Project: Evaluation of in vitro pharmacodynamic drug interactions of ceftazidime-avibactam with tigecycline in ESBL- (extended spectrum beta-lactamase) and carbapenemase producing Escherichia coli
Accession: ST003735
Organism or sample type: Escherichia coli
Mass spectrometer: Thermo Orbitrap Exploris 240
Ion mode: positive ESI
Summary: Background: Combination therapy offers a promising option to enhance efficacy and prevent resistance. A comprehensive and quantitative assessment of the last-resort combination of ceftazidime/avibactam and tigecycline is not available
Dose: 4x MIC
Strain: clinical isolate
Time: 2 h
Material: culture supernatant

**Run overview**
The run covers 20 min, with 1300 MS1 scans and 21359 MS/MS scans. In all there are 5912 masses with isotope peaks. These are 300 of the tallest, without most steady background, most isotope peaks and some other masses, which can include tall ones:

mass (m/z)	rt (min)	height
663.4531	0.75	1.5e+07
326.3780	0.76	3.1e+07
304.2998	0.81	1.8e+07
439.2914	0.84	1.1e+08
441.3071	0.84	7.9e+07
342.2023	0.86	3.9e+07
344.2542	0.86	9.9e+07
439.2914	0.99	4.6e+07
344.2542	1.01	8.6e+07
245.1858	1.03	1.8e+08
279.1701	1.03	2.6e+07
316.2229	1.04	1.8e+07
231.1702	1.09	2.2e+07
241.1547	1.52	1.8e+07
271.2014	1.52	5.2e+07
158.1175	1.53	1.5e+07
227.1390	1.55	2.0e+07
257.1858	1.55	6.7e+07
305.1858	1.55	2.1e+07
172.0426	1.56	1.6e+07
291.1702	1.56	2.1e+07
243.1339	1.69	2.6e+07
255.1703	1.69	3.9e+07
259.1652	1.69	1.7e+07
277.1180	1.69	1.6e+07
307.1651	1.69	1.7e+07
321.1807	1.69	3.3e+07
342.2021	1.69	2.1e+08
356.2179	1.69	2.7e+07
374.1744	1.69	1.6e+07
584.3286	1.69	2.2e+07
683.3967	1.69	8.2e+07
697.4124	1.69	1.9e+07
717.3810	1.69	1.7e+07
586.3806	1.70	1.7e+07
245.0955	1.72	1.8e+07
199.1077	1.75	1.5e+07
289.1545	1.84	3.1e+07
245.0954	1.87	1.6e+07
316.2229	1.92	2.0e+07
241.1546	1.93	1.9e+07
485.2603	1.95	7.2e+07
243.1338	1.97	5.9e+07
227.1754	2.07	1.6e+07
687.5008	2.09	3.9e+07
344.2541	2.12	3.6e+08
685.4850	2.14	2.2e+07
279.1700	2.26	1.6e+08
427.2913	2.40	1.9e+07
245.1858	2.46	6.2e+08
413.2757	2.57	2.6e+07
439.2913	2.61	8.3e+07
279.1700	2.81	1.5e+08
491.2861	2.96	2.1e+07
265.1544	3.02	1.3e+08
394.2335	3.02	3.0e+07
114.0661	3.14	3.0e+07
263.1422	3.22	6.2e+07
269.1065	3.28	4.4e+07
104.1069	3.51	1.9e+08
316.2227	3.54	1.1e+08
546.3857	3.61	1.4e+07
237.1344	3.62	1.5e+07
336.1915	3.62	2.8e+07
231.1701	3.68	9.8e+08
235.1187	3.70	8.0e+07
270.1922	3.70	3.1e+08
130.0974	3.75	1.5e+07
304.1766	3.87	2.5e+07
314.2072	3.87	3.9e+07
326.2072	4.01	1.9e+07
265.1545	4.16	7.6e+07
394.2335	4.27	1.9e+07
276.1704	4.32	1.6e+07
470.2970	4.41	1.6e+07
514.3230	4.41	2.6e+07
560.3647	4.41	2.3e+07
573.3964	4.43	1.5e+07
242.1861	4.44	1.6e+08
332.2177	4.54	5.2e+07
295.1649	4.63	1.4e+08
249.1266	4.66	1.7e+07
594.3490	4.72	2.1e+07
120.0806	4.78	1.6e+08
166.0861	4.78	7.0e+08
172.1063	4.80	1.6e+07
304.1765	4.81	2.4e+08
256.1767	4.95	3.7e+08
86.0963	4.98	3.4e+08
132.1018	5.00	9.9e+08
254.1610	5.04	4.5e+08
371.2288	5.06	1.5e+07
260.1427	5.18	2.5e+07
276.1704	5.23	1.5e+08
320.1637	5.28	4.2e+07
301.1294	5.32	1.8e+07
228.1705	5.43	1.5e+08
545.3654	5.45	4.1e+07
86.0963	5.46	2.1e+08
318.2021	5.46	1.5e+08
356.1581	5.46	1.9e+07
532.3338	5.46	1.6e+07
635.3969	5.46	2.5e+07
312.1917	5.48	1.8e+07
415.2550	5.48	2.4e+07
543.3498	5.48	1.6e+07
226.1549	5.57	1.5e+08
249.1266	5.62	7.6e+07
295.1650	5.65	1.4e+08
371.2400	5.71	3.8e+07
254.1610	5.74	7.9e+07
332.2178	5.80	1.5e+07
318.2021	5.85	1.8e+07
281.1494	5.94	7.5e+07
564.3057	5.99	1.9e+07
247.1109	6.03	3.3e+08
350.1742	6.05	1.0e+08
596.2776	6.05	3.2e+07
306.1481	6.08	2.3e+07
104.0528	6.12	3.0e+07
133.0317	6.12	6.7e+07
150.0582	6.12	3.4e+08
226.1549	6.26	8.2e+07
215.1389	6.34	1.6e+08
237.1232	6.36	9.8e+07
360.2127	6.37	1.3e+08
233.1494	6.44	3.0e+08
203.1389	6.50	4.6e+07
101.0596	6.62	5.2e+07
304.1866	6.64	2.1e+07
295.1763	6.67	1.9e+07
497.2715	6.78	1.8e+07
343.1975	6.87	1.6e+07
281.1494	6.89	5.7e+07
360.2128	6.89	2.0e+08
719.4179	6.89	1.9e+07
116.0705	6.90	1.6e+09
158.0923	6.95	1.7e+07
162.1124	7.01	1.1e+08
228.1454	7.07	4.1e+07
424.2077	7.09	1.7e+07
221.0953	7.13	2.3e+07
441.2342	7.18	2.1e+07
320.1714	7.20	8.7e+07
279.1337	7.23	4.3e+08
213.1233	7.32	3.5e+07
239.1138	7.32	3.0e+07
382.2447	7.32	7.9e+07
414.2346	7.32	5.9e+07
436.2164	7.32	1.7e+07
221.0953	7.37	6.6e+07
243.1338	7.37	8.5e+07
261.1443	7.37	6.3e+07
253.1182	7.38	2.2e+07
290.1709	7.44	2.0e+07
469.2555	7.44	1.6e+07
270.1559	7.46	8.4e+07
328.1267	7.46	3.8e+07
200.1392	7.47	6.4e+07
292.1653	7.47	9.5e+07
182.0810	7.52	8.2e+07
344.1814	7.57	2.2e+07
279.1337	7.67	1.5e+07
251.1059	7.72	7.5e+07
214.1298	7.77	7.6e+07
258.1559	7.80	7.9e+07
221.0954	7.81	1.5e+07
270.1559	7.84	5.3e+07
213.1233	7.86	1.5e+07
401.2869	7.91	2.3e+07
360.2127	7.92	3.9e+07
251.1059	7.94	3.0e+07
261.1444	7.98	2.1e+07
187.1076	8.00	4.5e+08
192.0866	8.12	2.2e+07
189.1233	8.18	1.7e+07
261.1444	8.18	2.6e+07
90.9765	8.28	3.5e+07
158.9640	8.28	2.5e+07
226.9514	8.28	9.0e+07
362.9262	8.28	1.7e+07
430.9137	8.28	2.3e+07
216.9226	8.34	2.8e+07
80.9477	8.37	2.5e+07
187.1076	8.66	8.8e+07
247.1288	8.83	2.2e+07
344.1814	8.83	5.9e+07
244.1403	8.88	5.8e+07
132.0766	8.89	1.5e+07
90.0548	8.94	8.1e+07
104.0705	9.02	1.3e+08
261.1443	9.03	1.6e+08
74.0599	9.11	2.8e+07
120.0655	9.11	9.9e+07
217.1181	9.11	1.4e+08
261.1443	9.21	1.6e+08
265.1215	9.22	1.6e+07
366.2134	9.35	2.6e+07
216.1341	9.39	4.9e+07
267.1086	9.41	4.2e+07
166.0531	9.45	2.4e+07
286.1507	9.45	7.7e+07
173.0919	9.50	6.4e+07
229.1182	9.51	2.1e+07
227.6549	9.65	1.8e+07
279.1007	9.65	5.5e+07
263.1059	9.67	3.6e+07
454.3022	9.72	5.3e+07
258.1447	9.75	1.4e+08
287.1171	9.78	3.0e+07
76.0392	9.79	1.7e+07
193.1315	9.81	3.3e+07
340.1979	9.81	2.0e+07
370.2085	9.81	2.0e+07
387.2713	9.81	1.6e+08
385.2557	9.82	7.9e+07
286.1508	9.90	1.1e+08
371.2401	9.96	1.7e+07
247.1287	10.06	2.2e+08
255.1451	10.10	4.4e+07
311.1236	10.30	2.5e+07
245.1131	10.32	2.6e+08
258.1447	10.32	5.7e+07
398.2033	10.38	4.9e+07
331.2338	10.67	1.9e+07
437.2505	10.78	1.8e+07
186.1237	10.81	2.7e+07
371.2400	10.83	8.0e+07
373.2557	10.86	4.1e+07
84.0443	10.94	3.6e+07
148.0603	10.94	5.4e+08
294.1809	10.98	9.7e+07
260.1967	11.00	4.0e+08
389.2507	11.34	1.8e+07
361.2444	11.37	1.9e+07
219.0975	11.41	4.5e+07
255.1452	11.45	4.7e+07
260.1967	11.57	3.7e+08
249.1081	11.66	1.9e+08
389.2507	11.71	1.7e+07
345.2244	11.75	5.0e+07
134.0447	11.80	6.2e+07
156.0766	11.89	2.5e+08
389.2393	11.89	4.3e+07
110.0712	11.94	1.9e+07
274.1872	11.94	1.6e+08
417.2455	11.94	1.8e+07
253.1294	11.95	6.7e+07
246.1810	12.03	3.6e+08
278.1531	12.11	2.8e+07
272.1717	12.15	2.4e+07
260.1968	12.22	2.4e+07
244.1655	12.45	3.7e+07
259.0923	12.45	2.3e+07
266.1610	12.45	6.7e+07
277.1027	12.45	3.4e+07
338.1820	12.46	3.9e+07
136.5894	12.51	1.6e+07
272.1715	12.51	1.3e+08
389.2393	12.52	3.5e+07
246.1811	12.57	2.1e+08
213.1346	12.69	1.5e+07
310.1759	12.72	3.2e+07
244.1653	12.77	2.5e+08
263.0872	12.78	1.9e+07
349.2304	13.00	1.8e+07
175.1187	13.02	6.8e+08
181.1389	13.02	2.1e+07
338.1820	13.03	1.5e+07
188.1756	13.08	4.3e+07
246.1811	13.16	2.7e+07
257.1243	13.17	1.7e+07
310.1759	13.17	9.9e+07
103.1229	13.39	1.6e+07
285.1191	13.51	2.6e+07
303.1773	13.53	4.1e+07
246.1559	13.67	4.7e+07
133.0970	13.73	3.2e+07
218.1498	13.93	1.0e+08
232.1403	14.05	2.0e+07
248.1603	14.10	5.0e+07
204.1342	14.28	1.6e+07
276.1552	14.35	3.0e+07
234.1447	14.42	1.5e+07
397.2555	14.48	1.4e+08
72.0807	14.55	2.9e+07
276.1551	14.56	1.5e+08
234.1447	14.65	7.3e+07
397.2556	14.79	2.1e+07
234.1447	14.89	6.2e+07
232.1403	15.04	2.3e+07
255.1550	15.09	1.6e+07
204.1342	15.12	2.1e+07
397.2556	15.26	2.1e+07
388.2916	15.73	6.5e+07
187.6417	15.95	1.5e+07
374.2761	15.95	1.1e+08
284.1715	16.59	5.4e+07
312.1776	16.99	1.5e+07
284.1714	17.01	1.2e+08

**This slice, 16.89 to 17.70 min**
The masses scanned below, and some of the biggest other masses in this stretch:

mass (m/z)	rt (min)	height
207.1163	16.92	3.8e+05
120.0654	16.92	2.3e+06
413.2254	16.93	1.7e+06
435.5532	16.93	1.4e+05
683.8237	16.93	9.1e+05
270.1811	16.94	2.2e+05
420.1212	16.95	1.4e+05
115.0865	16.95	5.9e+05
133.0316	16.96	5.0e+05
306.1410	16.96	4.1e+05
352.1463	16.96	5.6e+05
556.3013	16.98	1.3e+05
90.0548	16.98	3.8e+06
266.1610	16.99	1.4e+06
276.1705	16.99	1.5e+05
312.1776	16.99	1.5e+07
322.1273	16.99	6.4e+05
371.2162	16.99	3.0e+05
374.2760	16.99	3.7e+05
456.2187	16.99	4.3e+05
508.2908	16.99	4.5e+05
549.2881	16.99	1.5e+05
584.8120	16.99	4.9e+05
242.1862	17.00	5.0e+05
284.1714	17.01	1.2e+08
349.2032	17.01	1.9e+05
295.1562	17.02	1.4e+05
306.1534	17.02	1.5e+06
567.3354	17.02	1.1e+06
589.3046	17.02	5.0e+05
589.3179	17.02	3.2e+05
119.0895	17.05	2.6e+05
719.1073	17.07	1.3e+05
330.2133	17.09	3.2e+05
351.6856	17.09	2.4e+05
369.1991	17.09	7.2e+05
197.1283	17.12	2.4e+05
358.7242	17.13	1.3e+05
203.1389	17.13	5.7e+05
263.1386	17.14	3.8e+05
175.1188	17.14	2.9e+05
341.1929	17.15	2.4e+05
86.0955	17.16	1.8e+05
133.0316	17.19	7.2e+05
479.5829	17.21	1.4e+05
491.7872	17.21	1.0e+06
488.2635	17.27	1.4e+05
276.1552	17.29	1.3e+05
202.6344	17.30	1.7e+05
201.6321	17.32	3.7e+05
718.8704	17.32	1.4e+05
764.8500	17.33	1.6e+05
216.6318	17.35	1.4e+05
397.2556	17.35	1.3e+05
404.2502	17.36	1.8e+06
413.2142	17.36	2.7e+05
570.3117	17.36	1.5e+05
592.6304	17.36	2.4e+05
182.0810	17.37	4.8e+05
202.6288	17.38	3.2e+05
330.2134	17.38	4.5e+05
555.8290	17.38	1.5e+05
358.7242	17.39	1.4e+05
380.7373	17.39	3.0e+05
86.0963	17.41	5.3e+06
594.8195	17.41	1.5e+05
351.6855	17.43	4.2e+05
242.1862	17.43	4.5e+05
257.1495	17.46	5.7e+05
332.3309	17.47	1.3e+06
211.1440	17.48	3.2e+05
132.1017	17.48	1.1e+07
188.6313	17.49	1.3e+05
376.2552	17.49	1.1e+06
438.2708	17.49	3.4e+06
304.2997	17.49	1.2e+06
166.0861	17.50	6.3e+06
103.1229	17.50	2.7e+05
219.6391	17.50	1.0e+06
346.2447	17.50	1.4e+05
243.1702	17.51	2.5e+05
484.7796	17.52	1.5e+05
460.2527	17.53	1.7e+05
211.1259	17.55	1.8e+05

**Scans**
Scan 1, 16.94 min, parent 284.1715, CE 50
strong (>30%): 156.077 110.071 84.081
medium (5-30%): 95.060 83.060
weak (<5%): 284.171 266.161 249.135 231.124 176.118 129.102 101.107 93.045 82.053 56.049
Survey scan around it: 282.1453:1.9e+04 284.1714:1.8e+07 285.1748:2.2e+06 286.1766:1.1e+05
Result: [M+H]+ of C12H21N5O3; probably lysylhistidine, NCCCCC(N)C(=O)NC(Cc1cnc[nH]1)C(=O)O or a near isomer. (p = 0.72). Class: Carboxylic acids and derivatives.
Fragment ions:
- 83.060: C4H7N2+
- 84.081: C5H10N+
- 95.060: C5H7N2+
- 110.071: C5H8N3+
- 129.102: C6H13N2O+
- 156.077: C6H10N3O2+
- 231.124: C12H15N4O+ (2 H2O + NH3 lost)
- 284.171: C12H22N5O3+ precursor

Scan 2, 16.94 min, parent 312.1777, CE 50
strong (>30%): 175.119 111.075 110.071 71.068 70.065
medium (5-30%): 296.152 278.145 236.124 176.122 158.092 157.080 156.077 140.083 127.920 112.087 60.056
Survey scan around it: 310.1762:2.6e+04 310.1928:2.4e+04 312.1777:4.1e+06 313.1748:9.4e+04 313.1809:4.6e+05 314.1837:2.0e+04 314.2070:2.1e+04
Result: Ion C12H22N7O3+, likely [M+H]+ of C12H21N7O3; structure open. (p = 0.84). Class: Carboxylic acids and derivatives.
Fragment ions:
- 70.065: C4H8N+
- 110.071: C5H8N3+
- 112.087: C5H10N3+
- 156.077: C6H10N3O2+
- 158.092: C6H12N3O2+
- 175.119: C6H15N4O2+

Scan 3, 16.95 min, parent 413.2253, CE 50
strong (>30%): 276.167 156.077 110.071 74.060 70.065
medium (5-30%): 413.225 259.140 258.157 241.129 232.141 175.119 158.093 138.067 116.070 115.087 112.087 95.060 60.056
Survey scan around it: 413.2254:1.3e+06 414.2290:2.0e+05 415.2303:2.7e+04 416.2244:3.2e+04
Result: Tentatively CC(O)C(N)C(=O)NC(CCCN=C(N)N)C(=O)NC(Cc1cnc[nH]1)C(=O)O or a related isomer (C16H28N8O5, [M+H]+). (p = 0.55). Class: Polypeptides.
Fragment ions:
- 70.065: C4H8N+
- 74.060: C3H8NO+
- 95.060: C5H7N2+
- 110.071: C5H8N3+
- 112.087: C5H10N3+
- 115.087: C5H11N2O+
- 116.070: C5H10NO2+
- 138.067: C6H8N3O+
- 156.077: C6H10N3O2+
- 158.093: C6H12N3O2+
- 175.119: C6H15N4O2+
- 232.141: C8H18N5O3+
- 241.129: C10H17N4O3+
- 259.140: C10H19N4O4+
- 276.167: C10H22N5O4+
- 413.225: C16H29N8O5+ precursor

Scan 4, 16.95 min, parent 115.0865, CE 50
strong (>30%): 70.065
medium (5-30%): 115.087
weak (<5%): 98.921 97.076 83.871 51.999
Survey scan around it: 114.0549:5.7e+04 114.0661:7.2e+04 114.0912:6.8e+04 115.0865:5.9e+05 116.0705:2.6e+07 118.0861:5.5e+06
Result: Ion formula C5H11N2O+; adduct and structure open. (p = 1.00). Class: Carboxylic acids and derivatives.
Fragment ions:
- 70.065: C4H8N+ (CH3NO lost)
- 115.087: C5H11N2O+ precursor

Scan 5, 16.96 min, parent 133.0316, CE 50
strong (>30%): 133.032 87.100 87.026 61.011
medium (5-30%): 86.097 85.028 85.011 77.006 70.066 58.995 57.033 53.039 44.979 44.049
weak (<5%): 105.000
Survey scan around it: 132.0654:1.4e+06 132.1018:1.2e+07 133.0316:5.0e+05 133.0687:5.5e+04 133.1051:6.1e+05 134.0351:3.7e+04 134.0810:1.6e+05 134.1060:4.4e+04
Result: Mass differences fit CH2O2 to 87.026. Small ions: 85.028 C4H5O2+, 57.033 C3H5O+, 53.039 C4H5+. The spectrum may be mixed.

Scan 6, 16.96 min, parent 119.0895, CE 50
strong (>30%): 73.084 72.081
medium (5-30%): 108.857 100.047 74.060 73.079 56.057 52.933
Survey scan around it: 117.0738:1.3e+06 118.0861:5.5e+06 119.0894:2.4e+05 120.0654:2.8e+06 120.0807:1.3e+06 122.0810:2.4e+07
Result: Mass differences fit CH2O2 to 73.084.

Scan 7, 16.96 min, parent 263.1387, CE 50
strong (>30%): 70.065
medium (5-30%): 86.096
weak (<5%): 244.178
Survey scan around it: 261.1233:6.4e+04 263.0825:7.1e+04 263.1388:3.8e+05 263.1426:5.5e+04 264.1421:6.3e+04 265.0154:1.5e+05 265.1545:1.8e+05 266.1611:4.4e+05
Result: Tentative composition C14H19N2O3+. (p = 0.52).
Fragment ions:
- 70.065: C4H8N+
- 86.096: C5H12N+
Structure candidates for C14H18N2O3 [M+H]+, most likely first:
- Prolylyphenylalanine, O=C(O)C(Cc1ccccc1)NC(=O)C1CCCN1 0.21
- not listed 0.79

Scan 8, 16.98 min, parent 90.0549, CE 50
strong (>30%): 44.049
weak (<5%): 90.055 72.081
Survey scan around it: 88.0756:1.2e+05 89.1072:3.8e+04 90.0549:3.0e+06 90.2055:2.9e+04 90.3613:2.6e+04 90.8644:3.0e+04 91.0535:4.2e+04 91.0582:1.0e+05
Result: [M+H]+ of C3H7NO2; best candidate, uncertain: Alanine, CC(N)C(=O)O. (p = 0.51). Class: Carboxylic acids and derivatives.
Fragment ions:
- 44.049: C2H6N+ (CH2O2 lost)
- 90.055: C3H8NO2+ precursor
Structure candidates for C3H7NO2 [M+H]+, most likely first:
- Alanine, CC(N)C(=O)O 0.51
- Sarcosine, CNCC(=O)O 0.13
- not listed 0.36

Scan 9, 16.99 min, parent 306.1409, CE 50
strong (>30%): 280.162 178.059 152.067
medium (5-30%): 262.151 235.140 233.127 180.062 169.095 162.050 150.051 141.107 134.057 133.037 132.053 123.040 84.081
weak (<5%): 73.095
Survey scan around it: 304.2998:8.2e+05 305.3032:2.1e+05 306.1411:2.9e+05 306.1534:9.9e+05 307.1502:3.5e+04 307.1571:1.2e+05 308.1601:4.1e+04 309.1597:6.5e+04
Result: Small ions: 84.081 C5H10N+. The spectrum may be mixed.

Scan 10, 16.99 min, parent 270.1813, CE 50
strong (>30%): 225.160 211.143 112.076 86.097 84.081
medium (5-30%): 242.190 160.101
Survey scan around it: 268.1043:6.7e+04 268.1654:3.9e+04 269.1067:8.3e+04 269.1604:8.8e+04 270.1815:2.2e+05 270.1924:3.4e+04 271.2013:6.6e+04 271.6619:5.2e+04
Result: Tentative composition C13H24N3O3+. (p = 0.58).
Fragment ions:
- 84.081: C5H10N+
- 86.097: C5H12N+
- 112.076: C6H10NO+
- 211.143: C11H19N2O2+ (C2H5NO lost)
- 225.160: C12H21N2O2+ (CH3NO lost)

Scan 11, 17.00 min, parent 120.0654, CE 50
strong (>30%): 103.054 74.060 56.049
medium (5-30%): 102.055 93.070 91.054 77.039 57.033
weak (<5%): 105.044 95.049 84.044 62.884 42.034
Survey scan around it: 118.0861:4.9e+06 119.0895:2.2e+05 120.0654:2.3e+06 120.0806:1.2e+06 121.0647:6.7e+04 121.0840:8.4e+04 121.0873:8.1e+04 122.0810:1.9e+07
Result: Ion formula C4H10NO3+; adduct and structure open. (p = 1.00). Class: Carboxylic acids and derivatives.
Fragment ions:
- 56.049: C3H6N+ (CH2O2 + H2O lost)
- 57.033: C3H5O+ (CH5NO2 lost)
- 74.060: C3H8NO+ (CH2O2 lost)
- 102.055: C4H8NO2+ (H2O lost)

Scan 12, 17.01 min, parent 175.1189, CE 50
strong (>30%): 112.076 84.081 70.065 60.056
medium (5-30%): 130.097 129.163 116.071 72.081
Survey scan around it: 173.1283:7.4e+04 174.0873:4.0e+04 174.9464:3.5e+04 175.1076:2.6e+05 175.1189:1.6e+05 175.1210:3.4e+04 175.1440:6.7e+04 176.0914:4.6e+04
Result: [M+H]+ of C6H14N4O2, probably Arginine, NC(N)=NCCCC(N)C(=O)O. (p = 0.79) Class: Carboxylic acids and derivatives. The spectrum may be mixed.
Fragment ions:
- 70.065: C4H8N+
- 72.081: C4H10N+
- 84.081: C5H10N+ (CH5N3O2 lost)
- 116.071: C5H10NO2+ (piece *CCCC(N)C(=O)O)
- 130.097: C5H12N3O+ (CH3NO lost)
Structure candidates for C6H14N4O2 [M+H]+, most likely first:
- Arginine, NC(N)=NCCCC(N)C(=O)O 0.79
- not listed 0.21

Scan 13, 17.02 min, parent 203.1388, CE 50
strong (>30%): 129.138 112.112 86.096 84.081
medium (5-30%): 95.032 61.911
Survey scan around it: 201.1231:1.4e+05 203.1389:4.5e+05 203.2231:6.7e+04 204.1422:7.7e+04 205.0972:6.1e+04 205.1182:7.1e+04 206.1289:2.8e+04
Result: Tentative composition C9H19N2O3+. (p = 0.87).
Fragment ions:
- 84.081: C5H10N+
- 86.096: C5H12N+
- 112.112: C7H14N+ (C2H5NO3 lost)
- 129.138: C7H17N2+ (C2H2O3 lost)
Structure candidates for C9H18N2O3 [M+H]+, most likely first:
- Leu-ala, CC(C)CC(N)C(=O)NC(C)C(=O)O 0.11
- Ala-Ile, CCC(C)C(NC(=O)C(C)N)C(=O)O 0.04
- not listed 0.85

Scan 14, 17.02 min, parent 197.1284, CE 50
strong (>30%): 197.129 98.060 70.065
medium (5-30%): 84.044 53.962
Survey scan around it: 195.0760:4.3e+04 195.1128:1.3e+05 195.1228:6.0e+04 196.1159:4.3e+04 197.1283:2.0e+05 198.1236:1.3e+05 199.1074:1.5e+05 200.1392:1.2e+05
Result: Ion C10H17N2O2+, likely [M+H]+ of C10H16N2O2; structure open. (p = 0.88).
Fragment ions:
- 70.065: C4H8N+
- 84.044: C4H6NO+
- 98.060: C5H8NO+ (C5H9NO lost)
- 197.129: C10H17N2O2+ precursor

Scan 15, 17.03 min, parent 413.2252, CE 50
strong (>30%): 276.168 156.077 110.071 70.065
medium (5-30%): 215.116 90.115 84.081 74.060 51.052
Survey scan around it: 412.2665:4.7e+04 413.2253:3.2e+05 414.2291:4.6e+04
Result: Tentatively CC(O)C(N)C(=O)NC(CCCN=C(N)N)C(=O)NC(Cc1cnc[nH]1)C(=O)O or a related isomer (C16H28N8O5, [M+H]+). (p = 0.52). Class: Polypeptides.
Fragment ions:
- 70.065: C4H8N+
- 74.060: C3H8NO+
- 84.081: C5H10N+
- 110.071: C5H8N3+
- 156.077: C6H10N3O2+
- 215.116: C11H13N5+•

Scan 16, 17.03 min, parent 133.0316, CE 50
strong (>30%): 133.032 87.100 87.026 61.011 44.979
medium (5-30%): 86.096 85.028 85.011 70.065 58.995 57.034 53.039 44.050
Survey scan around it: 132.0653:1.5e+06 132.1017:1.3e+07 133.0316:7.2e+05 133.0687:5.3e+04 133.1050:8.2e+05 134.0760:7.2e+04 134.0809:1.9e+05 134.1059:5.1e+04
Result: Ion C5H9O2S+, likely [M+H]+ of C5H8O2S; structure open. (p = 0.73) The spectrum may be mixed.
Fragment ions:
- 44.979: CHS+ (C4H8O2 lost)
- 53.039: C4H5+ (CH4O2S lost)
- 57.034: C3H5O+ (C2H4OS lost)
- 58.995: C2H3S+ (C3H6O2 lost)
- 61.011: C2H5S+ (C3H4O2 lost)
- 85.011: C4H5S+ (CH4O2 lost)
- 85.028: C4H5O2+ (CH4S lost)
- 87.026: C4H7S+ (CH2O2 lost)
- 133.032: C5H9O2S+ precursor
Structure candidates for C5H8O2S [M+H]+, most likely first:
- 3-methylsulfanyloxolan-2-one, CSC1CCOC1=O 0.19
- not listed 0.81

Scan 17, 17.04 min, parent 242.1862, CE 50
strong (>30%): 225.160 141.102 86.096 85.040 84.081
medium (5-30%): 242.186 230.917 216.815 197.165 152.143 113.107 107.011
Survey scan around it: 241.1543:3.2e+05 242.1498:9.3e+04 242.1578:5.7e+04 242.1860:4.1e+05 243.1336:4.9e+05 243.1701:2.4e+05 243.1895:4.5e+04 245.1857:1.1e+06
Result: Ion C12H24N3O2+, likely [M+H]+ of C12H23N3O2; structure open. (p = 0.73).
Fragment ions:
- 84.081: C5H10N+
- 85.040: C3H5N2O+
- 86.096: C5H12N+
- 113.107: C6H13N2+
- 141.102: C7H13N2O+
- 152.143: C10H18N+ (C2H6N2O2 lost)
- 197.165: C11H21N2O+ (CH3NO lost)
- 225.160: C12H21N2O2+ (NH3 lost)
- 242.186: C12H24N3O2+ precursor
Structure candidates for C12H23N3O2 [M+H]+, most likely first:
- 3-(4-aminobutyl)-6-(2-methylpropyl)piperazine-2,5-dione, CC(C)CC1NC(=O)C(CCCCN)NC1=O 0.34
- 3-(4-aminobutyl)-6-[(2S)-butan-2-yl]piperazine-2,5-dione, CCC(C)C1NC(=O)C(CCCCN)NC1=O (in silico) 0.12
- not listed 0.54

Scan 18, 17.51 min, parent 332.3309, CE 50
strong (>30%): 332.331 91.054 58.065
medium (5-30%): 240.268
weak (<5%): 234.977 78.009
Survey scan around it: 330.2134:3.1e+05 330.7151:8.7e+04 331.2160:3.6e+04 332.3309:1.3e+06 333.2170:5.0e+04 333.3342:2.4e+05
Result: Ion formula C23H42N+; adduct and structure open. (p = 1.00). Class: Benzene and substituted derivatives.
Fragment ions:
- 58.065: C3H8N+
- 91.054: C7H7+
- 240.268: C16H34N+ (C7H8 lost)
- 332.331: C23H42N+ precursor

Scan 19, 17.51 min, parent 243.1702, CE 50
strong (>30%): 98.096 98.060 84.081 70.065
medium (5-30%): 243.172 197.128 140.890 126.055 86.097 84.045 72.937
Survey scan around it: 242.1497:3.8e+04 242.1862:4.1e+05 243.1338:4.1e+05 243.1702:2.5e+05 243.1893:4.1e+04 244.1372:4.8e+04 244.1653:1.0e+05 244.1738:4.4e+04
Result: Ion formula C12H23N2O3+; adduct and structure open. (p = 0.96).
Fragment ions:
- 70.065: C4H8N+
- 84.045: C4H6NO+
- 84.081: C5H10N+
- 86.097: C5H12N+
- 98.060: C5H8NO+
- 98.096: C6H12N+
- 126.055: C6H8NO2+
- 197.128: C10H17N2O2+ (C2H6O lost)
- 243.172: C12H23N2O3+ precursor

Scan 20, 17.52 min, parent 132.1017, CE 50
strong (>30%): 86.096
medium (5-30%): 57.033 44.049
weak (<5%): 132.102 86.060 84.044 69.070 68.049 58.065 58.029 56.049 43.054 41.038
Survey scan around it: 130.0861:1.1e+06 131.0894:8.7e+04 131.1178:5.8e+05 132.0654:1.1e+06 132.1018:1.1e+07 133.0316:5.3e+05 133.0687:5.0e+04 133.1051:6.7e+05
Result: [M+H]+ of C6H13NO2. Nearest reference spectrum Leucine, C(=O)(O)C(N)CC(C)C; the fit is partial, so an isomer is as likely. The isomer Norleucine (CCCCC(N)C(=O)O) fits about as well. Compound class: Organic acids and derivatives > Carboxylic acids and derivatives.
Fragment ions:
- 41.038: C3H5+ (C3H9NO2 lost)
- 43.054: C3H7+ (C3H7NO2 lost)
- 44.049: C2H6N+ (C4H8O2 lost)
- 69.070: C5H9+ (CH5NO2 lost)
- 86.096: C5H12N+ (CH2O2 lost)
- 132.102: C6H14NO2+ precursor

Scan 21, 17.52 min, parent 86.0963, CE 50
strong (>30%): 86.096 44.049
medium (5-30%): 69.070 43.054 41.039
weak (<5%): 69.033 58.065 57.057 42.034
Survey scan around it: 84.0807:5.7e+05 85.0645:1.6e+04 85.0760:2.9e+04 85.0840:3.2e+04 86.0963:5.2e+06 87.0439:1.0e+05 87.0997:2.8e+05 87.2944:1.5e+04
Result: Ion formula C5H12N+; adduct and structure open. Possibly formed in the source. (p = 1.00).
Fragment ions:
- 41.039: C3H5+ (C2H7N lost)
- 42.034: C2H4N+ (C3H8 lost)
- 43.054: C3H7+ (C2H5N lost)
- 44.049: C2H6N+ (C3H6 lost)
- 69.070: C5H9+ (NH3 lost)
- 86.096: C5H12N+ precursor

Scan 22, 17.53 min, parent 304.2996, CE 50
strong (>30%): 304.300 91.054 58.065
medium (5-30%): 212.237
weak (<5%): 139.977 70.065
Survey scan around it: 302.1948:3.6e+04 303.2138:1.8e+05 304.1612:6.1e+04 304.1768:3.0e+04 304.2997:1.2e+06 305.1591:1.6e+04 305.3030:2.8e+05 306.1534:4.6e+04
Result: Benzododecinium, CCCCCCCCCCCC[N+](C)(C)Cc1ccccc1 or a close isomer (C21H38N, [M]+). (p = 0.97). Class: Benzene and substituted derivatives.
Fragment ions:
- 58.065: C3H8N+
- 70.065: C4H8N+
- 91.054: C7H7+
- 212.237: C14H30N+ (C7H8 lost)
- 304.300: C21H38N+ precursor

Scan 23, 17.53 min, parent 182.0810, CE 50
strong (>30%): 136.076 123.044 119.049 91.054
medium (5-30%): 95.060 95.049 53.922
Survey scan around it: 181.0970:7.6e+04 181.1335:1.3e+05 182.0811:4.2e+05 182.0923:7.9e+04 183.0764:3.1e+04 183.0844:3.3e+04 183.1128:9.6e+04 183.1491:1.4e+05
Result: Tyrosine, C9H11NO3, [M+H]+, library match (level 2). SMILES NC(Cc1ccc(O)cc1)C(=O)O. Class: Organic acids and derivatives / Carboxylic acids and derivatives.
Fragment ions:
- 91.054: C7H7+ benzyl/tropylium
- 95.049: C6H7O+ (piece *c1ccc(O)cc1)
- 119.049: C8H7O+ (CH5NO2 lost)
- 123.044: C7H7O2+ (C2H5NO lost)
- 136.076: C8H10NO+ tyrosine immonium

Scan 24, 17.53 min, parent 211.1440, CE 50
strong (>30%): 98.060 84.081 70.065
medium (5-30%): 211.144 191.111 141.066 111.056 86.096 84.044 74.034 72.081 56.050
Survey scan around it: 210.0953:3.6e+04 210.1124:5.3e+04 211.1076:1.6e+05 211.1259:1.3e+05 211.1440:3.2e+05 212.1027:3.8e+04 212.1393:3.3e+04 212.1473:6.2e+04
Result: Ion formula C11H19N2O2+; adduct and structure open. (p = 1.00).
Fragment ions:
- 56.050: C3H6N+
- 70.065: C4H8N+
- 72.081: C4H10N+
- 84.044: C4H6NO+
- 84.081: C5H10N+
- 86.096: C5H12N+
- 98.060: C5H8NO+
- 111.056: C5H7N2O+
- 141.066: C6H9N2O2+ (C5H10 lost)
- 211.144: C11H19N2O2+ precursor

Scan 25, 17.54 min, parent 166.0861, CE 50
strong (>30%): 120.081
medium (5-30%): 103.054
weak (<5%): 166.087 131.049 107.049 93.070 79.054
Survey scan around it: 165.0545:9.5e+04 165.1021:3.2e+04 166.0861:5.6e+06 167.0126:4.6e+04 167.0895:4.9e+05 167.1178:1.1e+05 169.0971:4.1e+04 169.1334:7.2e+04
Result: Phenylalanine, C9H11NO2, [M+H]+, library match (level 2). SMILES c1(CC(N)C(=O)O)ccccc1. Class: Organic acids and derivatives > Carboxylic acids and derivatives.
Fragment ions:
- 79.054: C6H7+ (C3H5NO2 lost)
- 93.070: C7H9+ (C2H3NO2 lost)
- 103.054: C8H7+ (CH5NO2 lost)
- 107.049: C7H7O+ (C2H5NO lost)
- 120.081: C8H10N+ (CH2O2 lost)
- 131.049: C9H7O+ (H2O + NH3 lost)
- 166.087: C9H12NO2+ precursor

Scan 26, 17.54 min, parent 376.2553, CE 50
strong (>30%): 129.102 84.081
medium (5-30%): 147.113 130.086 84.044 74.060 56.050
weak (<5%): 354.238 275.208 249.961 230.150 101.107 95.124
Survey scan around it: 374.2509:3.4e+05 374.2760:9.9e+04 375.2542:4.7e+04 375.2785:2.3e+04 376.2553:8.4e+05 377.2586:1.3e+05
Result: Ion C16H34N5O5+, likely [M+H]+ of C16H33N5O5; structure open. (p = 0.99). Class: Polypeptides.
Fragment ions:
- 56.050: C3H6N+
- 74.060: C3H8NO+
- 84.044: C4H6NO+
- 84.081: C5H10N+
- 129.102: C6H13N2O+
- 130.086: C6H12NO2+
- 147.113: C6H15N2O2+
Structure candidates for C16H33N5O5 [M+H]+, most likely first:
- lysylthreonyllysine, CC(O)C(NC(=O)C(N)CCCCN)C(=O)NC(CCCCN)C(=O)O 0.21
- threonyllysyllysine, CC(O)C(N)C(=O)NC(CCCCN)C(=O)NC(CCCCN)C(=O)O 0.06
- not listed 0.73

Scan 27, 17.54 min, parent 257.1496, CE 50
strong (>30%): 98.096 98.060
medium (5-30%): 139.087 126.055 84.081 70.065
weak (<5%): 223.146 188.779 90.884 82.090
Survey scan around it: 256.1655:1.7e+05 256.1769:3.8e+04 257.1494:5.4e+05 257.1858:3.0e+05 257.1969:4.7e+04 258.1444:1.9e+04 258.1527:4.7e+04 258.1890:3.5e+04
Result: Ion C12H21N2O4+, likely [M+H]+ of C12H20N2O4; structure open. (p = 0.75). Class: Carboxylic acids and derivatives.
Fragment ions:
- 70.065: C4H8N+
- 84.081: C5H10N+
- 98.060: C5H8NO+
- 98.096: C6H12N+
- 126.055: C6H8NO2+
- 139.087: C7H11N2O+
Structure candidates for C12H20N2O4 [M+H]+, most likely first:
- CCC(C)C(NC(=O)CN1CCCC1=O)C(=O)O 0.10
- CC(C)CC(NC(=O)C1CCCN1C=O)C(=O)O (in silico) 0.06
- CCC(C)C(NC(=O)C1CCCN1C=O)C(=O)O (in silico) 0.05
- CC(C)CC(NC(=O)CN1CCCC1=O)C(=O)O 0.03
- not listed 0.76

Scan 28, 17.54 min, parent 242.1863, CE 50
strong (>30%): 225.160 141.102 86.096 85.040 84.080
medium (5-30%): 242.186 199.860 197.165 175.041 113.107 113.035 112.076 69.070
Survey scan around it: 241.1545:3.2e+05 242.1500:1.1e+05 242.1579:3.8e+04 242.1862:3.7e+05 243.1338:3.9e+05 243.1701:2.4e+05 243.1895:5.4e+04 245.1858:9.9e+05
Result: Ion C12H24N3O2+, likely [M+H]+ of C12H23N3O2; structure open. (p = 0.74).
Fragment ions:
- 69.070: C5H9+
- 84.080: C5H10N+
- 85.040: C3H5N2O+
- 86.096: C5H12N+
- 112.076: C6H10NO+
- 113.035: C4H5N2O2+
- 113.107: C6H13N2+
- 141.102: C7H13N2O+
- 197.165: C11H21N2O+ (CH3NO lost)
- 225.160: C12H21N2O2+ (NH3 lost)
- 242.186: C12H24N3O2+ precursor
Structure candidates for C12H23N3O2 [M+H]+, most likely first:
- 3-(4-aminobutyl)-6-(2-methylpropyl)piperazine-2,5-dione, CC(C)CC1NC(=O)C(CCCCN)NC1=O 0.34
- 3-(4-aminobutyl)-6-[(2S)-butan-2-yl]piperazine-2,5-dione, CCC(C)C1NC(=O)C(CCCCN)NC1=O (in silico) 0.12
- not listed 0.54

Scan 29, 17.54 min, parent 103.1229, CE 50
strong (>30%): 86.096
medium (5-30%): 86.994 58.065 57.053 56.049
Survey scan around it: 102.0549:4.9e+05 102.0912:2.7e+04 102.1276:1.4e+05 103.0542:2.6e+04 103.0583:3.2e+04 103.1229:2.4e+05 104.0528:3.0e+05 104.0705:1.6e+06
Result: Ion C5H15N2+, likely [M+H]+ of C5H14N2; structure open. (p = 0.84). Class: Organonitrogen compounds.
Fragment ions:
- 56.049: C3H6N+
- 58.065: C3H8N+ (C2H7N lost)
- 86.096: C5H12N+ (NH3 lost)
Structure candidates for C5H14N2 [M+H]+, most likely first:
- Cadaverine, NCCCCCN 0.18
- Dimethylaminopropylamine, CN(C)CCCN 0.07
- not listed 0.75

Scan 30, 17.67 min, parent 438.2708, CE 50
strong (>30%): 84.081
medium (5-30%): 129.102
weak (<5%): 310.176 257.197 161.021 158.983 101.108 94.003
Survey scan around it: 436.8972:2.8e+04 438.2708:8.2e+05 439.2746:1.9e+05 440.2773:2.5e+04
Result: Ion C21H36N5O5+, likely [M+H]+ of C21H35N5O5; structure open. (p = 0.99).
Fragment ions:
- 84.081: C5H10N+
- 129.102: C6H13N2O+
Structure candidates for C21H35N5O5 [M+H]+, most likely first:
- Lysyl-tyrosyl-lysine acetate, NCCCCC(N)C(=O)NC(Cc1ccc(O)cc1)C(=O)NC(CCCCN)C(=O)O 0.28
- Lys-Lys-Tyr, NCCCCC(N)C(=O)NC(CCCCN)C(=O)NC(Cc1ccc(O)cc1)C(=O)O 0.24
- not listed 0.48

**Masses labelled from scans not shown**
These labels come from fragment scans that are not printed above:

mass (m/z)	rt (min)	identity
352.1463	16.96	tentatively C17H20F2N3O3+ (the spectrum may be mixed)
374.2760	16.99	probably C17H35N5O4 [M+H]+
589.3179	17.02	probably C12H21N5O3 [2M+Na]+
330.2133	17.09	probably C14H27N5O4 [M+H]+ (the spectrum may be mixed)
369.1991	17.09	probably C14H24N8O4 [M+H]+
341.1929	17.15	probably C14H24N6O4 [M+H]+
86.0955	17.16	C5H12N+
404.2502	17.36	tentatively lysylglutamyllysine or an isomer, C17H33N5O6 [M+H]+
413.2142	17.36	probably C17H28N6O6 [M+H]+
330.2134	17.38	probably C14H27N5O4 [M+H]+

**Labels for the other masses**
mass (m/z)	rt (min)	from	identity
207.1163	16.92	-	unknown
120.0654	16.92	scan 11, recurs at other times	C4H10NO3+ (perhaps background, or a peak's tail)
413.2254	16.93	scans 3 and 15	tentatively CC(O)C(N)C(=O)NC(CCCN=C(N)N)C(=O)NC(Cc1cnc[nH]1)C(=O)O or an isomer, C16H28N8O5 [M+H]+
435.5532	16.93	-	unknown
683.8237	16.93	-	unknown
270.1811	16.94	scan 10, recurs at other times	tentatively C13H24N3O3+ (perhaps background, or a peak's tail)
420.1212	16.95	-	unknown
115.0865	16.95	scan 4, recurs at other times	C5H11N2O+ (perhaps background, or a peak's tail)
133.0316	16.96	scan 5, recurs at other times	unknown (perhaps background, or a peak's tail)
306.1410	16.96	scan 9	unknown
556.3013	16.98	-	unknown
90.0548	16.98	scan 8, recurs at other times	tentatively Alanine, C3H7NO2 [M+H]+ (perhaps background, or a peak's tail)
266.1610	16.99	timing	probably [M+H-H2O]+ of the molecule that gives 284.1714 (likely lysylhistidine or an isomer)
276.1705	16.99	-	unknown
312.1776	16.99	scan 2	probably C12H21N7O3 [M+H]+
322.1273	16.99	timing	probably [M+K]+ of the molecule that gives 284.1714 (likely lysylhistidine or an isomer)
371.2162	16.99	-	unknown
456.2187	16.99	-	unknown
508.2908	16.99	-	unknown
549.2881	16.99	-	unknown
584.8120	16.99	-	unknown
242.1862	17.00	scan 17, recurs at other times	probably C12H23N3O2 [M+H]+ (perhaps background, or a peak's tail)
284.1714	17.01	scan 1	likely lysylhistidine or an isomer, C12H21N5O3 [M+H]+
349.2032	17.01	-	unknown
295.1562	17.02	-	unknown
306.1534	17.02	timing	probably [M+Na]+ of the molecule that gives 284.1714 (likely lysylhistidine or an isomer)
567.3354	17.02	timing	probably [2M+H]+ of the molecule that gives 589.3179 (C12H21N5O3)
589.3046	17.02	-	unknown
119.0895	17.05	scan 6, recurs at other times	unknown (perhaps background, or a peak's tail)
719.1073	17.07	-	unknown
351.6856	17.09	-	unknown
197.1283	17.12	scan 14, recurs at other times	probably C10H16N2O2 [M+H]+ (perhaps background, or a peak's tail)
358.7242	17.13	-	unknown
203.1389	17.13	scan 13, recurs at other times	tentatively C9H19N2O3+ (perhaps background, or a peak's tail)
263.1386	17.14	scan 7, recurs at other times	tentatively C14H19N2O3+ (perhaps background, or a peak's tail)
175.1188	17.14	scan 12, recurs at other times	likely Arginine, C6H14N4O2 [M+H]+ (the spectrum may be mixed) (perhaps background, or a peak's tail)
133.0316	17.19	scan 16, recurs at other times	probably C5H8O2S [M+H]+ (the spectrum may be mixed) (perhaps background, or a peak's tail)
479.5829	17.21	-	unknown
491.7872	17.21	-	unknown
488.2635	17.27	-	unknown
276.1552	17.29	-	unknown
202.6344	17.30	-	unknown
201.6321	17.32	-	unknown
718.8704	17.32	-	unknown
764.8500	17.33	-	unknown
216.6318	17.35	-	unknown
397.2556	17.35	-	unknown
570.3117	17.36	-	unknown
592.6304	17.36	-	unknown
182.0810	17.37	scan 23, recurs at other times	putatively Tyrosine, C9H11NO3 [M+H]+ (perhaps background, or a peak's tail)
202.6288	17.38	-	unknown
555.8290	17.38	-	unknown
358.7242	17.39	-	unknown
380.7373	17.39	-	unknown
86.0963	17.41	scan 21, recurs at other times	C5H12N+ (perhaps background, or a peak's tail)
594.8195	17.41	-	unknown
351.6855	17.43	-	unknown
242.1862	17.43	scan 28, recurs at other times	probably C12H23N3O2 [M+H]+ (perhaps background, or a peak's tail)
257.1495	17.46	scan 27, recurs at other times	probably C12H20N2O4 [M+H]+ (perhaps background, or a peak's tail)
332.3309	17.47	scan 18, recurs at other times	C23H42N+ (perhaps background, or a peak's tail)
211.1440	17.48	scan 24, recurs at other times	C11H19N2O2+ (perhaps background, or a peak's tail)
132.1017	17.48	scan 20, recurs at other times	tentatively Leucine or an isomer, C6H13NO2 [M+H]+ (perhaps background, or a peak's tail)
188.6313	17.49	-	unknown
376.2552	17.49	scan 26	probably C16H33N5O5 [M+H]+
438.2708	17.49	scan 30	probably C21H35N5O5 [M+H]+
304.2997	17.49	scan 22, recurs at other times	Benzododecinium or an isomer, C21H38N [M]+, usually a lab contaminant (perhaps background, or a peak's tail)
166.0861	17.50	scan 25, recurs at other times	putatively Phenylalanine, C9H11NO2 [M+H]+ (perhaps background, or a peak's tail)
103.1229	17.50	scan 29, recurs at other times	probably C5H14N2 [M+H]+ (perhaps background, or a peak's tail)
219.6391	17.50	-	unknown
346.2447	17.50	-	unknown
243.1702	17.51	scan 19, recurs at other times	C12H23N2O3+ (perhaps background, or a peak's tail)
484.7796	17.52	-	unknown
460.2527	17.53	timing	probably [M+Na]+ of the molecule that gives 438.2708 (C21H35N5O5)
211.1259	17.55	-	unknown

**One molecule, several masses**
- At 17.01 min, 4 masses probably come from one molecule, likely lysylhistidine or an isomer (C12H21N5O3): 284.1714 [M+H]+, 306.1534 [M+Na]+, 322.1273 [M+K]+ and 266.1610 [M+H-H2O]+.
- At 17.02 min, 2 masses probably come from one molecule, C12H21N5O3: 589.3179 [2M+Na]+ and 567.3354 [2M+H]+.
- At 17.49 min, 2 masses probably come from one molecule, C21H35N5O5: 438.2708 [M+H]+ and 460.2527 [M+Na]+.